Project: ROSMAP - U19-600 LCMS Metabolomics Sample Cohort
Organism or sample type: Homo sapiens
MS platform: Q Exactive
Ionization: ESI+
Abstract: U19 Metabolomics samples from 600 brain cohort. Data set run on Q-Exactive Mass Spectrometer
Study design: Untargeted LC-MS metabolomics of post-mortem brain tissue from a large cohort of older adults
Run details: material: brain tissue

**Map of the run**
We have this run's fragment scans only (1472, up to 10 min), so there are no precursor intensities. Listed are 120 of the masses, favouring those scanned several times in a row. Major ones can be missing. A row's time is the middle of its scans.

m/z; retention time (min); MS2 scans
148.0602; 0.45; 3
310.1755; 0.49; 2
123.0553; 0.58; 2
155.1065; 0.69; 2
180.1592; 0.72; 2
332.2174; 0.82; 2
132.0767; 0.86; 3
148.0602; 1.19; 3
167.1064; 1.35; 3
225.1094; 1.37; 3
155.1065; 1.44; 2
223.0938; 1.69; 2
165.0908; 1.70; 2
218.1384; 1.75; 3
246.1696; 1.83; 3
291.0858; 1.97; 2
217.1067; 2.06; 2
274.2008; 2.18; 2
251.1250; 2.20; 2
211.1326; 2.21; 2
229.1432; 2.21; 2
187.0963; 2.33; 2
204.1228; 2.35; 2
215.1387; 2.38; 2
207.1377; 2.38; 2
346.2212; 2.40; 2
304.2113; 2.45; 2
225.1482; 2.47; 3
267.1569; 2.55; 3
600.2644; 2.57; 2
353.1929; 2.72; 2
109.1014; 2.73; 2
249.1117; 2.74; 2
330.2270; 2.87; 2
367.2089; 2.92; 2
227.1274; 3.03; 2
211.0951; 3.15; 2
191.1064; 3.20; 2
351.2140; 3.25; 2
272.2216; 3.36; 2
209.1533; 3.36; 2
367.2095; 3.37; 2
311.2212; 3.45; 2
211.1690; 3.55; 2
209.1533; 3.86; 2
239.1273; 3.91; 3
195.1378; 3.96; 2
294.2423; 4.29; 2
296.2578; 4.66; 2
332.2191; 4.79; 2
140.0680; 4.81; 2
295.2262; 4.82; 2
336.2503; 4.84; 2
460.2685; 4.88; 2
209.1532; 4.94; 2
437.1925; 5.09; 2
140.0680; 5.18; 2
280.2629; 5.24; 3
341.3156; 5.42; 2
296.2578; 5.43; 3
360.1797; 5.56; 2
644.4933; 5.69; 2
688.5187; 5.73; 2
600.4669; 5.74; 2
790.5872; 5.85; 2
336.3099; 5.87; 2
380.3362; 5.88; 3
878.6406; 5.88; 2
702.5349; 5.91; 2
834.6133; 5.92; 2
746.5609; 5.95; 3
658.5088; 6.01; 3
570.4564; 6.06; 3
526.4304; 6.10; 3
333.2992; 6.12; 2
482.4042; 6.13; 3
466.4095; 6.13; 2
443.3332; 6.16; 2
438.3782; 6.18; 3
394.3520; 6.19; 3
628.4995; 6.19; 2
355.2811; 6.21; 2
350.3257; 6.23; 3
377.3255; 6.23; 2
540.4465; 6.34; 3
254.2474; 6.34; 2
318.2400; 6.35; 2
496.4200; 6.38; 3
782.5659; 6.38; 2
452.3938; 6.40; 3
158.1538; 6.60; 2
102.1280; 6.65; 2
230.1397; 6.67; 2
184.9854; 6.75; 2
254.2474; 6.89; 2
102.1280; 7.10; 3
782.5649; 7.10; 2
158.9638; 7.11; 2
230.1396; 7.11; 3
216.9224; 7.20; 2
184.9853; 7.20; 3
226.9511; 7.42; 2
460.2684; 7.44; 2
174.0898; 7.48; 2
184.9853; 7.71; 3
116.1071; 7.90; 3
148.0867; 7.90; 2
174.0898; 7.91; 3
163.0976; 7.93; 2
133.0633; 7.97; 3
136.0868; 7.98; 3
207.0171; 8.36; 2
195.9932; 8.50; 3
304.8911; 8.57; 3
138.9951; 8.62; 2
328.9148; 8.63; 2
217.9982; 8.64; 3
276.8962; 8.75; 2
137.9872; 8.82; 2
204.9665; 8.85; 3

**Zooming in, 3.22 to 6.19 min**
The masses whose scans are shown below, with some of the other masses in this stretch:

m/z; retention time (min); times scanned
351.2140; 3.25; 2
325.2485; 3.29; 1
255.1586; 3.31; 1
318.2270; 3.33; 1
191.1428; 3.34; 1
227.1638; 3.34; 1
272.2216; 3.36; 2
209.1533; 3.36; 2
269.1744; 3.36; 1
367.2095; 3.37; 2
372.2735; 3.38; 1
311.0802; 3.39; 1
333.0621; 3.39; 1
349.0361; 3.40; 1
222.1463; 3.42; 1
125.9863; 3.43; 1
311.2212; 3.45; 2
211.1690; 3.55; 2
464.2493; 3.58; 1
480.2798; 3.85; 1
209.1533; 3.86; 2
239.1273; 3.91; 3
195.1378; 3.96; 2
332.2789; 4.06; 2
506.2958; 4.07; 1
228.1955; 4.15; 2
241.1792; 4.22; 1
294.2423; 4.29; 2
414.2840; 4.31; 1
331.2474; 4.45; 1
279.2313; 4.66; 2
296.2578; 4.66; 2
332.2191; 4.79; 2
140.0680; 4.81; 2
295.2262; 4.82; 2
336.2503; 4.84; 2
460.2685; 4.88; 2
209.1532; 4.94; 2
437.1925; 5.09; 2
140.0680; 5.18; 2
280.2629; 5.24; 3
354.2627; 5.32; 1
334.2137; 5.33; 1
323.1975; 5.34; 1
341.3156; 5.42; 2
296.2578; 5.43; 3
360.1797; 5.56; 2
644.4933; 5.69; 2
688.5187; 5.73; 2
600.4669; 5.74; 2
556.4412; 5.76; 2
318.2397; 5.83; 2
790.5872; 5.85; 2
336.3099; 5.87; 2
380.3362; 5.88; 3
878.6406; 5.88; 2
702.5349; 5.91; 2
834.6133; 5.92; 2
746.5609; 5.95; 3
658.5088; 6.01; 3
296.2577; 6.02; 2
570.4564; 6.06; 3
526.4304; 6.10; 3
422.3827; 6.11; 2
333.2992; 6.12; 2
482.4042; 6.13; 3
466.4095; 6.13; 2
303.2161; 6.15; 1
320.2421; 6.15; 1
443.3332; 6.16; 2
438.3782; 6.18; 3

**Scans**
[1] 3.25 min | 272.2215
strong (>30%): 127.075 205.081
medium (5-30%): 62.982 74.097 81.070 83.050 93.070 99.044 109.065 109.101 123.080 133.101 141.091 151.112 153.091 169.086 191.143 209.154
Tentative composition C15H30NO3+. (p = 0.73).
Annotated peaks: 209.154 C13H21O2+ | 191.143 C13H19O+ | 141.091 C8H13O2+ | 133.101 C10H13+ | 127.075 C7H11O2+ | 123.080 C8H11O+ | 109.101 C8H13+ | 109.065 C7H9O+ | 99.044 C5H7O2+ | 93.070 C7H9+ | 83.050 C5H7O+ | 81.070 C6H9+

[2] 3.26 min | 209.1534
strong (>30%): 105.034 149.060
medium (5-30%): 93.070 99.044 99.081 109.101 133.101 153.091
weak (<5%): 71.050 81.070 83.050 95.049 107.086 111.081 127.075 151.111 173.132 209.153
C13H21O2+; most likely C13H20O2 as [M+H]+. No structure assigned. Some main peaks are unassigned, so the spectrum may be mixed.

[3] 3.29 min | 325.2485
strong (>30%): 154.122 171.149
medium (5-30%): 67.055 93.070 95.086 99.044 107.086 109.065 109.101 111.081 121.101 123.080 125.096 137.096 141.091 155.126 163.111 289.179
C18H33N2O3+; most likely C18H32N2O3 as [M+H]+. No structure assigned. (p = 0.88).
Annotated peaks: 171.149 C9H19N2O+ | 163.111 C11H15O+ | 154.122 C9H16NO+ | 141.091 C8H13O2+ | 137.096 C9H13O+ | 125.096 C8H13O+ | 123.080 C8H11O+ | 121.101 C9H13+ | 111.081 C7H11O+ | 109.101 C8H13+ | 109.065 C7H9O+ | 107.086 C8H11+ | 99.044 C5H7O2+ | 95.086 C7H11+ | 93.070 C7H9+ | 67.055 C5H7+

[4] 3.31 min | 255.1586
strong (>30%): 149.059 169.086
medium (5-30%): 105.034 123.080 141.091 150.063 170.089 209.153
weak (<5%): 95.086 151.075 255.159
C14H23O4+; most likely C14H22O4 as [M+H]+. No structure assigned. Some main peaks are unassigned, so the spectrum may be mixed.

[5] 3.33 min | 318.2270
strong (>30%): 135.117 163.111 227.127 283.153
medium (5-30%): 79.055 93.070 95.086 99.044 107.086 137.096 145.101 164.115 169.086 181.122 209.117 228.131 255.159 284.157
C16H32NO5+; most likely C16H28O5 as [M+NH4]+. No structure assigned. Some main peaks are unassigned, so the spectrum may be mixed.

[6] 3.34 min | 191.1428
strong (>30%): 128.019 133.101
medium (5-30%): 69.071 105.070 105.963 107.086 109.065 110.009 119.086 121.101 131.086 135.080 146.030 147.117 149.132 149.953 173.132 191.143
Elutes with scan 2, and the two masses fit one molecule, C13H20O2, as [M+H]+ there and [M+H-H2O]+ here. The ion is then C13H19O+.
Annotated peaks: 191.143 C13H19O+ (precursor) | 173.132 C13H17+ (H2O lost) | 149.132 C11H17+ (C2H2O lost) | 147.117 C11H15+ (C2H4O lost) | 135.080 C9H11O+ (C4H8 lost) | 133.101 C10H13+ (C3H6O lost) | 131.086 C10H11+ (C3H8O lost) | 121.101 C9H13+ (C4H6O lost) | 119.086 C9H11+ (C4H8O lost) | 109.065 C7H9O+ (C6H10 lost) | 107.086 C8H11+ (C5H8O lost) | 105.070 C8H9+ (C5H10O lost) | 69.071 C5H9+

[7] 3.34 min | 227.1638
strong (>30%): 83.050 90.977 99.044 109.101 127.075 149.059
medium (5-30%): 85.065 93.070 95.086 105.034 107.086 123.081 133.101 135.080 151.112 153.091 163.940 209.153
C13H23O3+; most likely C13H22O3 as [M+H]+. No structure assigned. (p = 0.95).
Annotated peaks: 209.153 C13H21O2+ (H2O lost) | 153.091 C9H13O2+ (C4H10O lost) | 151.112 C10H15O+ (C3H8O2 lost) | 133.101 C10H13+ | 127.075 C7H11O2+ | 123.081 C8H11O+ | 109.101 C8H13+ | 107.086 C8H11+ | 105.034 C7H5O+ | 99.044 C5H7O2+ | 95.086 C7H11+ | 93.070 C7H9+ | 85.065 C5H9O+ | 83.050 C5H7O+

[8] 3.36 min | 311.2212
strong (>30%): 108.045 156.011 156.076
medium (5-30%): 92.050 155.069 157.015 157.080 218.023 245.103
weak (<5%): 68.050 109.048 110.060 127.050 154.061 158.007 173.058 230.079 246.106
Composition C18H31O4+; not identified further. This scan alone may not settle the call. Some main peaks are unassigned, so the spectrum may be mixed.

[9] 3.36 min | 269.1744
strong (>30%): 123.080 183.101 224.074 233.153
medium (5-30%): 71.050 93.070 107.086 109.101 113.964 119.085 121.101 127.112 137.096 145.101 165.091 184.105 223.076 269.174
C15H25O4+; most likely C15H24O4 as [M+H]+. No structure assigned. (p = 0.79).
Annotated peaks: 269.174 C15H25O4+ (precursor) | 233.153 C15H21O2+ (2 H2O lost) | 183.101 C10H15O3+ (C5H10O lost) | 165.091 C10H13O2+ | 145.101 C11H13+ | 137.096 C9H13O+ | 127.112 C8H15O+ | 123.080 C8H11O+ | 121.101 C9H13+ | 119.085 C9H11+ | 109.101 C8H13+ | 107.086 C8H11+ | 93.070 C7H9+ | 71.050 C4H7O+

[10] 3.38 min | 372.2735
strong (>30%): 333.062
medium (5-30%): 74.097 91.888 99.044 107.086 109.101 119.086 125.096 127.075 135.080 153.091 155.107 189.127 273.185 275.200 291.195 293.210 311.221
Tentative composition C20H38NO5+. This scan alone may not settle the call. (p = 0.83).
Annotated peaks: 275.200 C18H27O2+ | 273.185 C18H25O2+ | 189.127 C13H17O+ | 155.107 C9H15O2+ | 153.091 C9H13O2+ | 135.080 C9H11O+ | 127.075 C7H11O2+ | 125.096 C8H13O+ | 119.086 C9H11+ | 109.101 C8H13+ | 107.086 C8H11+ | 99.044 C5H7O2+

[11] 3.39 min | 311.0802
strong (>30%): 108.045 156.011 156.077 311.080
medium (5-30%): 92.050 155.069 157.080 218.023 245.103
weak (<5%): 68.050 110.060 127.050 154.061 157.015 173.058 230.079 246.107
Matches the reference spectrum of Sulfadimethoxine. Formula C12H14N4O4S, ion [M+H]+, structure COc1cc(NS(=O)(=O)c2ccc(N)cc2)nc(OC)n1. Could also be Sulfadoxine (COc1ncnc(NS(=O)(=O)c2ccc(N)cc2)c1OC).
Annotated peaks: 311.080 C12H15N4O4S+ (precursor) | 245.103 C12H13N4O2+ (H2O2S lost) | 218.023 C6H8N3O4S+ (C6H7N lost) | 156.077 C6H10N3O2+ | 156.011 C6H6NO2S+ | 154.061 C6H8N3O2+ | 127.050 C5H7N2O2+ | 110.060 C6H8NO+ | 108.045 C6H6NO+ | 92.050 C6H6N+

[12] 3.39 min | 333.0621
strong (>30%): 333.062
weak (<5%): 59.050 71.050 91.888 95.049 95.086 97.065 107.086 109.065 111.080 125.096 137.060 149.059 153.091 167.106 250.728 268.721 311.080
Comes out with scan 11, and together they fit one molecule, C12H14N4O4S, as [M+H]+ there and [M+Na]+ here. [M+Na]+ of C12H14N4O4S, probably Sulfadimethoxine, COc1cc(NS(=O)(=O)c2ccc(N)cc2)nc(OC)n1. This ion alone may not settle the call. (p = 0.74).
Annotated peaks: 333.062 C12H14N4NaO4S+ (precursor) | 167.106 C8H13N3O+• | 153.091 C9H13O2+ | 149.059 C9H9O2+ | 137.060 C8H9O2+ | 125.096 C8H13O+ | 111.080 C7H11O+ | 109.065 C7H9O+ | 107.086 C8H11+ | 97.065 C6H9O+ | 95.086 C7H11+ | 95.049 C6H7O+ | 71.050 C4H7O+ | 59.050 C3H7O+

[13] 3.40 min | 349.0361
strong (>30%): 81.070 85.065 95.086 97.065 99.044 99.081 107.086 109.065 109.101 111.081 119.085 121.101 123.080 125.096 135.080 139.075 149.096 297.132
Comes out with scan 11, and together they fit one molecule, C12H14N4O4S, as [M+H]+ there and [M+K]+ here. [M+K]+ of C12H14N4O4S, probably Sulfadimethoxine, COc1cc(NS(=O)(=O)c2ccc(N)cc2)nc(OC)n1. (p = 0.70). Likely class: Benzene and substituted derivatives. This ion alone may not settle the call.
Annotated peaks: 149.096 C10H13O+ | 139.075 C8H11O2+ | 135.080 C9H11O+ | 125.096 C8H13O+ | 123.080 C8H11O+ | 121.101 C9H13+ | 119.085 C9H11+ | 111.081 C7H11O+ | 109.101 C8H13+ | 109.065 C7H9O+ | 107.086 C8H11+ | 99.081 C6H11O+ | 99.044 C5H7O2+ | 97.065 C6H9O+ | 95.086 C7H11+ | 85.065 C5H9O+ | 81.070 C6H9+

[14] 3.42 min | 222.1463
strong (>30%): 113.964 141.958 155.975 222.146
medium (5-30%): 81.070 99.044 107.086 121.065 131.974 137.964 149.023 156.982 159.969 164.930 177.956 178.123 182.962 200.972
Composition C11H21NNaO2+; not identified further. This ion alone may not settle the call. Some main peaks are unassigned, so the spectrum may be mixed.

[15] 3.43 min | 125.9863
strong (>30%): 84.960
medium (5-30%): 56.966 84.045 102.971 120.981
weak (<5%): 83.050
Probably not a sample metabolite as such: calcium adduct ion, CaC3H4NO2+. (p = 0.65)

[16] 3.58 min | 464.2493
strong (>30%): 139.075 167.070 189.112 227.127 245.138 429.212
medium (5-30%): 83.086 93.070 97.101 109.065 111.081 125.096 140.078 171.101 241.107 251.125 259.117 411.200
Tentative composition C21H38NO10+.
Annotated peaks: 429.212 C21H33O9+ (H2O + NH3 lost) | 259.117 C12H19O6+ | 245.138 C12H21O5+ | 241.107 C12H17O5+ | 227.127 C12H19O4+ | 189.112 C9H17O4+ | 171.101 C9H15O3+ | 167.070 C9H11O3+ | 139.075 C8H11O2+ | 125.096 C8H13O+ | 111.081 C7H11O+ | 109.065 C7H9O+ | 97.101 C7H13+ | 93.070 C7H9+ | 83.086 C6H11+

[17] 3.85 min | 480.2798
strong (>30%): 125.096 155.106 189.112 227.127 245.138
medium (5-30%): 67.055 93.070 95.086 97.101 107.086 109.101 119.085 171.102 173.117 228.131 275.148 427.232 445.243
Tentative composition C22H42NO10+.
Annotated peaks: 445.243 C22H37O9+ (H2O + NH3 lost) | 427.232 C22H35O8+ (2 H2O + NH3 lost) | 275.148 C13H23O6+ | 245.138 C12H21O5+ | 227.127 C12H19O4+ | 189.112 C9H17O4+ | 173.117 C9H17O3+ | 171.102 C9H15O3+ | 155.106 C9H15O2+ | 125.096 C8H13O+ | 119.085 C9H11+ | 109.101 C8H13+ | 107.086 C8H11+ | 97.101 C7H13+ | 95.086 C7H11+ | 93.070 C7H9+ | 67.055 C5H7+

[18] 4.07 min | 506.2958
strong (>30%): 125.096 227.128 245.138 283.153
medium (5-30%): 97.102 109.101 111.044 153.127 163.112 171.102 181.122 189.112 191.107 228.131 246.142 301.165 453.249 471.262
Tentative composition C24H44NO10+. (p = 0.88).
Annotated peaks: 453.249 C24H37O8+ (2 H2O + NH3 lost) | 301.165 C15H25O6+ | 283.153 C15H23O5+ | 245.138 C12H21O5+ | 227.128 C12H19O4+ | 191.107 C12H15O2+ | 189.112 C9H17O4+ | 181.122 C11H17O2+ | 171.102 C9H15O3+ | 163.112 C11H15O+ | 153.127 C10H17O+ | 125.096 C8H13O+ | 111.044 C6H7O2+ | 109.101 C8H13+ | 97.102 C7H13+

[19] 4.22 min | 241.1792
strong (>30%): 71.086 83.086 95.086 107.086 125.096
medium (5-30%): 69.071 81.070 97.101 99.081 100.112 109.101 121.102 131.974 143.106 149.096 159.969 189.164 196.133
C14H25O3+; most likely C14H24O3 as [M+H]+. No structure assigned. (p = 0.85).
Annotated peaks: 143.106 C8H15O2+ (C6H10O lost) | 125.096 C8H13O+ | 121.102 C9H13+ | 109.101 C8H13+ | 107.086 C8H11+ | 99.081 C6H11O+ | 97.101 C7H13+ | 95.086 C7H11+ | 83.086 C6H11+ | 81.070 C6H9+ | 71.086 C5H11+ | 69.071 C5H9+

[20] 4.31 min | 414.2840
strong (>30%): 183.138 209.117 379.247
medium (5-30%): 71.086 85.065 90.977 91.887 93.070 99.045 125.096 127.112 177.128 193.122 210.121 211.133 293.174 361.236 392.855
Tentative composition C22H40NO6+. (p = 0.59).
Annotated peaks: 379.247 C22H35O5+ (H2O + NH3 lost) | 211.133 C12H19O3+ | 209.117 C12H17O3+ | 193.122 C12H17O2+ | 183.138 C11H19O2+ | 177.128 C12H17O+ | 127.112 C8H15O+ | 125.096 C8H13O+ | 99.045 C5H7O2+ | 93.070 C7H9+ | 85.065 C5H9O+ | 71.086 C5H11+

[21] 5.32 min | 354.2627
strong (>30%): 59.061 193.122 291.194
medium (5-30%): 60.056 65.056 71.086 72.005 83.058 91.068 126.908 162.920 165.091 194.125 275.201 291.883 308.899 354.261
C20H36NO4+; most likely C20H32O4 as [M+NH4]+. No structure assigned.

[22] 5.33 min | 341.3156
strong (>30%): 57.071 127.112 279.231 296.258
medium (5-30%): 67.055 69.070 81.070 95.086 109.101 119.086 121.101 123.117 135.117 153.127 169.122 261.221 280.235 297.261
Tentative composition C20H41N2O2+. (p = 0.69).
Annotated peaks: 296.258 C18H34NO2+ (C2H7N lost) | 169.122 C10H17O2+ | 153.127 C10H17O+ | 135.117 C10H15+ | 127.112 C8H15O+ | 123.117 C9H15+ | 121.101 C9H13+ | 119.086 C9H11+ | 109.101 C8H13+ | 95.086 C7H11+ | 81.070 C6H9+ | 69.070 C5H9+ | 67.055 C5H7+ | 57.071 C4H9+

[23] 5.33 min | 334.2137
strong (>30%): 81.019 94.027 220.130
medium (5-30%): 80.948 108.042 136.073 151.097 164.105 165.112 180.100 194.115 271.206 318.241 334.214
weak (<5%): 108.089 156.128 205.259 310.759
No confident match or formula.

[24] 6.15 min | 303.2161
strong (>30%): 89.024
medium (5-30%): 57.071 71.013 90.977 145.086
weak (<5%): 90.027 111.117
[M+H]+ of C16H30O5; best candidate, uncertain: dibutyl 2-butoxybutanedioate, CCCCOC(=O)CC(OCCCC)C(=O)OCCCC. (p = 0.59).
Annotated peaks: 145.086 C7H13O3+ | 111.117 C8H15+ | 89.024 C3H5O3+ | 71.013 C3H3O2+ | 57.071 C4H9+
Chance of each structure for C16H30O5 [M+H]+: dibutyl 2-butoxybutanedioate, CCCCOC(=O)CC(OCCCC)C(=O)OCCCC: 0.59 | bis(2-methylpropyl) 2-(2-methylpropoxy)butanedioate, CC(C)COC(=O)CC(OCC(C)C)C(=O)OCC(C)C: 0.09 | something else: 0.32

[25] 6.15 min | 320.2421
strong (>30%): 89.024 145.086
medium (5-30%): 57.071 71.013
Elutes with scan 24, and the two masses fit one molecule, C16H30O5, as [M+H]+ there and [M+NH4]+ here. [M+NH4]+ of C16H30O5; best candidate, uncertain: dibutyl 2-butoxybutanedioate, CCCCOC(=O)CC(OCCCC)C(=O)OCCCC. (p = 0.55).
Annotated peaks: 145.086 C7H13O3+ | 89.024 C3H5O3+ | 71.013 C3H3O2+ | 57.071 C4H9+
Chance of each structure for C16H30O5 [M+NH4]+: dibutyl 2-butoxybutanedioate, CCCCOC(=O)CC(OCCCC)C(=O)OCCCC: 0.55 | bis(2-methylpropyl) 2-(2-methylpropoxy)butanedioate, CC(C)COC(=O)CC(OCC(C)C)C(=O)OCC(C)C: 0.15 | bis(2-methylpropyl) 2-butoxybutanedioate, CCCCOC(CC(=O)OCC(C)C)C(=O)OCC(C)C: 0.04 | something else: 0.26

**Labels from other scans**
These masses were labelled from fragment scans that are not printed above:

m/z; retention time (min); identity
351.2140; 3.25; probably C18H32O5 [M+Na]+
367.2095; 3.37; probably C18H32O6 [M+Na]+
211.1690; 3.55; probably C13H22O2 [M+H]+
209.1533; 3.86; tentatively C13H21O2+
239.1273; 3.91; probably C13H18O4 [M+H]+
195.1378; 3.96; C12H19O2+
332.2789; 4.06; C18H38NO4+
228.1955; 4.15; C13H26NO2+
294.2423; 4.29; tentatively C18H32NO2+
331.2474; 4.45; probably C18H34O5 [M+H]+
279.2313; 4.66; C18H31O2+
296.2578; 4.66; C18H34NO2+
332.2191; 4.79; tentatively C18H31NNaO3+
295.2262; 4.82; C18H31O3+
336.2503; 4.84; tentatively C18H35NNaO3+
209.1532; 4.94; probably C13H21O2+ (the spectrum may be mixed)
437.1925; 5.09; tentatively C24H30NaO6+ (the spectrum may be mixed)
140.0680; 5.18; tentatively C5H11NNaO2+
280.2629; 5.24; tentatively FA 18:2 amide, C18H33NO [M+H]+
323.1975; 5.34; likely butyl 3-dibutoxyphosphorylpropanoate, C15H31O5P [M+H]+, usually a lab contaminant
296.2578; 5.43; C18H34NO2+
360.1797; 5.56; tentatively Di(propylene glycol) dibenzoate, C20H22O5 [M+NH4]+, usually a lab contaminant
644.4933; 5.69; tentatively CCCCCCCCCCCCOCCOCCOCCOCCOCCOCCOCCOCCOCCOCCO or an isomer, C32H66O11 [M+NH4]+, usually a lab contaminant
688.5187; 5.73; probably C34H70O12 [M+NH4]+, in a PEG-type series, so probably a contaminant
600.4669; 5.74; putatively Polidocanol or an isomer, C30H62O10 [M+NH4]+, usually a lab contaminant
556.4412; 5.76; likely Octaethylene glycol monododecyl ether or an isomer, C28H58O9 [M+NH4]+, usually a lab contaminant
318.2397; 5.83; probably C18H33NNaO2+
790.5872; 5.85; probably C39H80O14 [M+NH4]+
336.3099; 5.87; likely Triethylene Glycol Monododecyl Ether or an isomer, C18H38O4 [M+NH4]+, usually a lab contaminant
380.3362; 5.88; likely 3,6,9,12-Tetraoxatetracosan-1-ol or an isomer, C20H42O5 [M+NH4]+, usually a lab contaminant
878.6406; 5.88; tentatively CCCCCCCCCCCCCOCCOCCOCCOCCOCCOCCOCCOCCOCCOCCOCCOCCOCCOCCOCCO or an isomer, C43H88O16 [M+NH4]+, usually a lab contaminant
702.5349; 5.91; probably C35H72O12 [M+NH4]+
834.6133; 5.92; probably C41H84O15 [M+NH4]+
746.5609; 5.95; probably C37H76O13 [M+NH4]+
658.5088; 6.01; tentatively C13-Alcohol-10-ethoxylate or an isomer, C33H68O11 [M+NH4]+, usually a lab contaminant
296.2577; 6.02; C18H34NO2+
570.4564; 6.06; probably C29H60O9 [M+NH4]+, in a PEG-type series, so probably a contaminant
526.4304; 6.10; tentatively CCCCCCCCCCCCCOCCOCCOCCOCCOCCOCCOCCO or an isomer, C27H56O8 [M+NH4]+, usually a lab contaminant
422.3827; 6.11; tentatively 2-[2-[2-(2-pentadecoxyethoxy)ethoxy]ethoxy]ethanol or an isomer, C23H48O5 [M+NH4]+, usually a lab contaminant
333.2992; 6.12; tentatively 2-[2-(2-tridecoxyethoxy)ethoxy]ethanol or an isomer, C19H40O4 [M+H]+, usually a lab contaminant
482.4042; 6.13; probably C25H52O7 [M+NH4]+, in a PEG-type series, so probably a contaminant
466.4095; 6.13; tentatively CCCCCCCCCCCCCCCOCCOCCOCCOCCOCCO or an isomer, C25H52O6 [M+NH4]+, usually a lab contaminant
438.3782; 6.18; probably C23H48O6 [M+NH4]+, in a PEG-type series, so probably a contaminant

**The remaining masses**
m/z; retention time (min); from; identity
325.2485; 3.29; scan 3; probably C18H32N2O3 [M+H]+
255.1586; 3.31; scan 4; probably C14H22O4 [M+H]+ (the spectrum may be mixed)
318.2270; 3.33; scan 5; probably C16H28O5 [M+NH4]+ (the spectrum may be mixed)
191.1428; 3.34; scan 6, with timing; probably [M+H-2H2O]+ of the molecule that gives 227.1638 (C13H22O3)
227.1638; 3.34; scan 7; probably C13H22O3 [M+H]+
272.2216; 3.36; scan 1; tentatively C15H30NO3+
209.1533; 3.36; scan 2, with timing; probably [M+H-H2O]+ of the molecule that gives 227.1638 (C13H22O3)
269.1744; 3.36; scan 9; probably C15H24O4 [M+H]+
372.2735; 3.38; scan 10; tentatively C20H38NO5+
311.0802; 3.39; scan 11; putatively Sulfadimethoxine or an isomer, C12H14N4O4S [M+H]+, often an added standard
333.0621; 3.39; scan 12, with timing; probably [M+Na]+ of the molecule that gives 311.0802 (putatively Sulfadimethoxine or an isomer), often an added standard
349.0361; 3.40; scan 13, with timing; probably [M+K]+ of the molecule that gives 311.0802 (putatively Sulfadimethoxine or an isomer), often an added standard
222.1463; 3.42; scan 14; probably C11H21NNaO2+ (the spectrum may be mixed)
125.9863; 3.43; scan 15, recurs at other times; probably a calcium adduct ion (perhaps background, or a peak's tail)
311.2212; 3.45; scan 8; probably C18H31O4+ (the spectrum may be mixed)
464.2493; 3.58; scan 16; tentatively C21H38NO10+
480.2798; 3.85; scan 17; tentatively C22H42NO10+
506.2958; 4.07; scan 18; tentatively C24H44NO10+
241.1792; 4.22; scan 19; probably C14H24O3 [M+H]+
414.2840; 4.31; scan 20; tentatively C22H40NO6+
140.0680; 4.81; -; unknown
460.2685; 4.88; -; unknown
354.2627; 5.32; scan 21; probably C20H32O4 [M+NH4]+
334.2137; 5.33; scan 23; unknown
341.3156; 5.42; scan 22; tentatively C20H41N2O2+
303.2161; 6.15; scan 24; tentatively dibutyl 2-butoxybutanedioate, C16H30O5 [M+H]+, usually a lab contaminant
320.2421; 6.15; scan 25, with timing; probably [M+NH4]+ of the molecule that gives 303.2161 (tentatively dibutyl 2-butoxybutanedioate), usually a lab contaminant
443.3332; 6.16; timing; probably [M+Na]+ of the molecule that gives 438.3782 (C23H48O6), in a PEG-type series, so probably a contaminant

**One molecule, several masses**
- At 3.34 min, 3 masses probably come from one molecule, C13H22O3: 227.1638 [M+H]+, 209.1533 [M+H-H2O]+ and 191.1428 [M+H-2H2O]+.
- At 3.39 min, 3 masses probably come from one molecule, putatively Sulfadimethoxine or an isomer (C12H14N4O4S), often an added standard: 311.0802 [M+H]+, 333.0621 [M+Na]+ and 349.0361 [M+K]+.
- At 6.15 min, 2 masses probably come from one molecule, tentatively dibutyl 2-butoxybutanedioate (C16H30O5), usually a lab contaminant: 303.2161 [M+H]+ and 320.2421 [M+NH4]+.
- At 6.18 min, 2 masses probably come from one molecule, C23H48O6, in a PEG-type series, so probably a contaminant: 438.3782 [M+NH4]+ and 443.3332 [M+Na]+.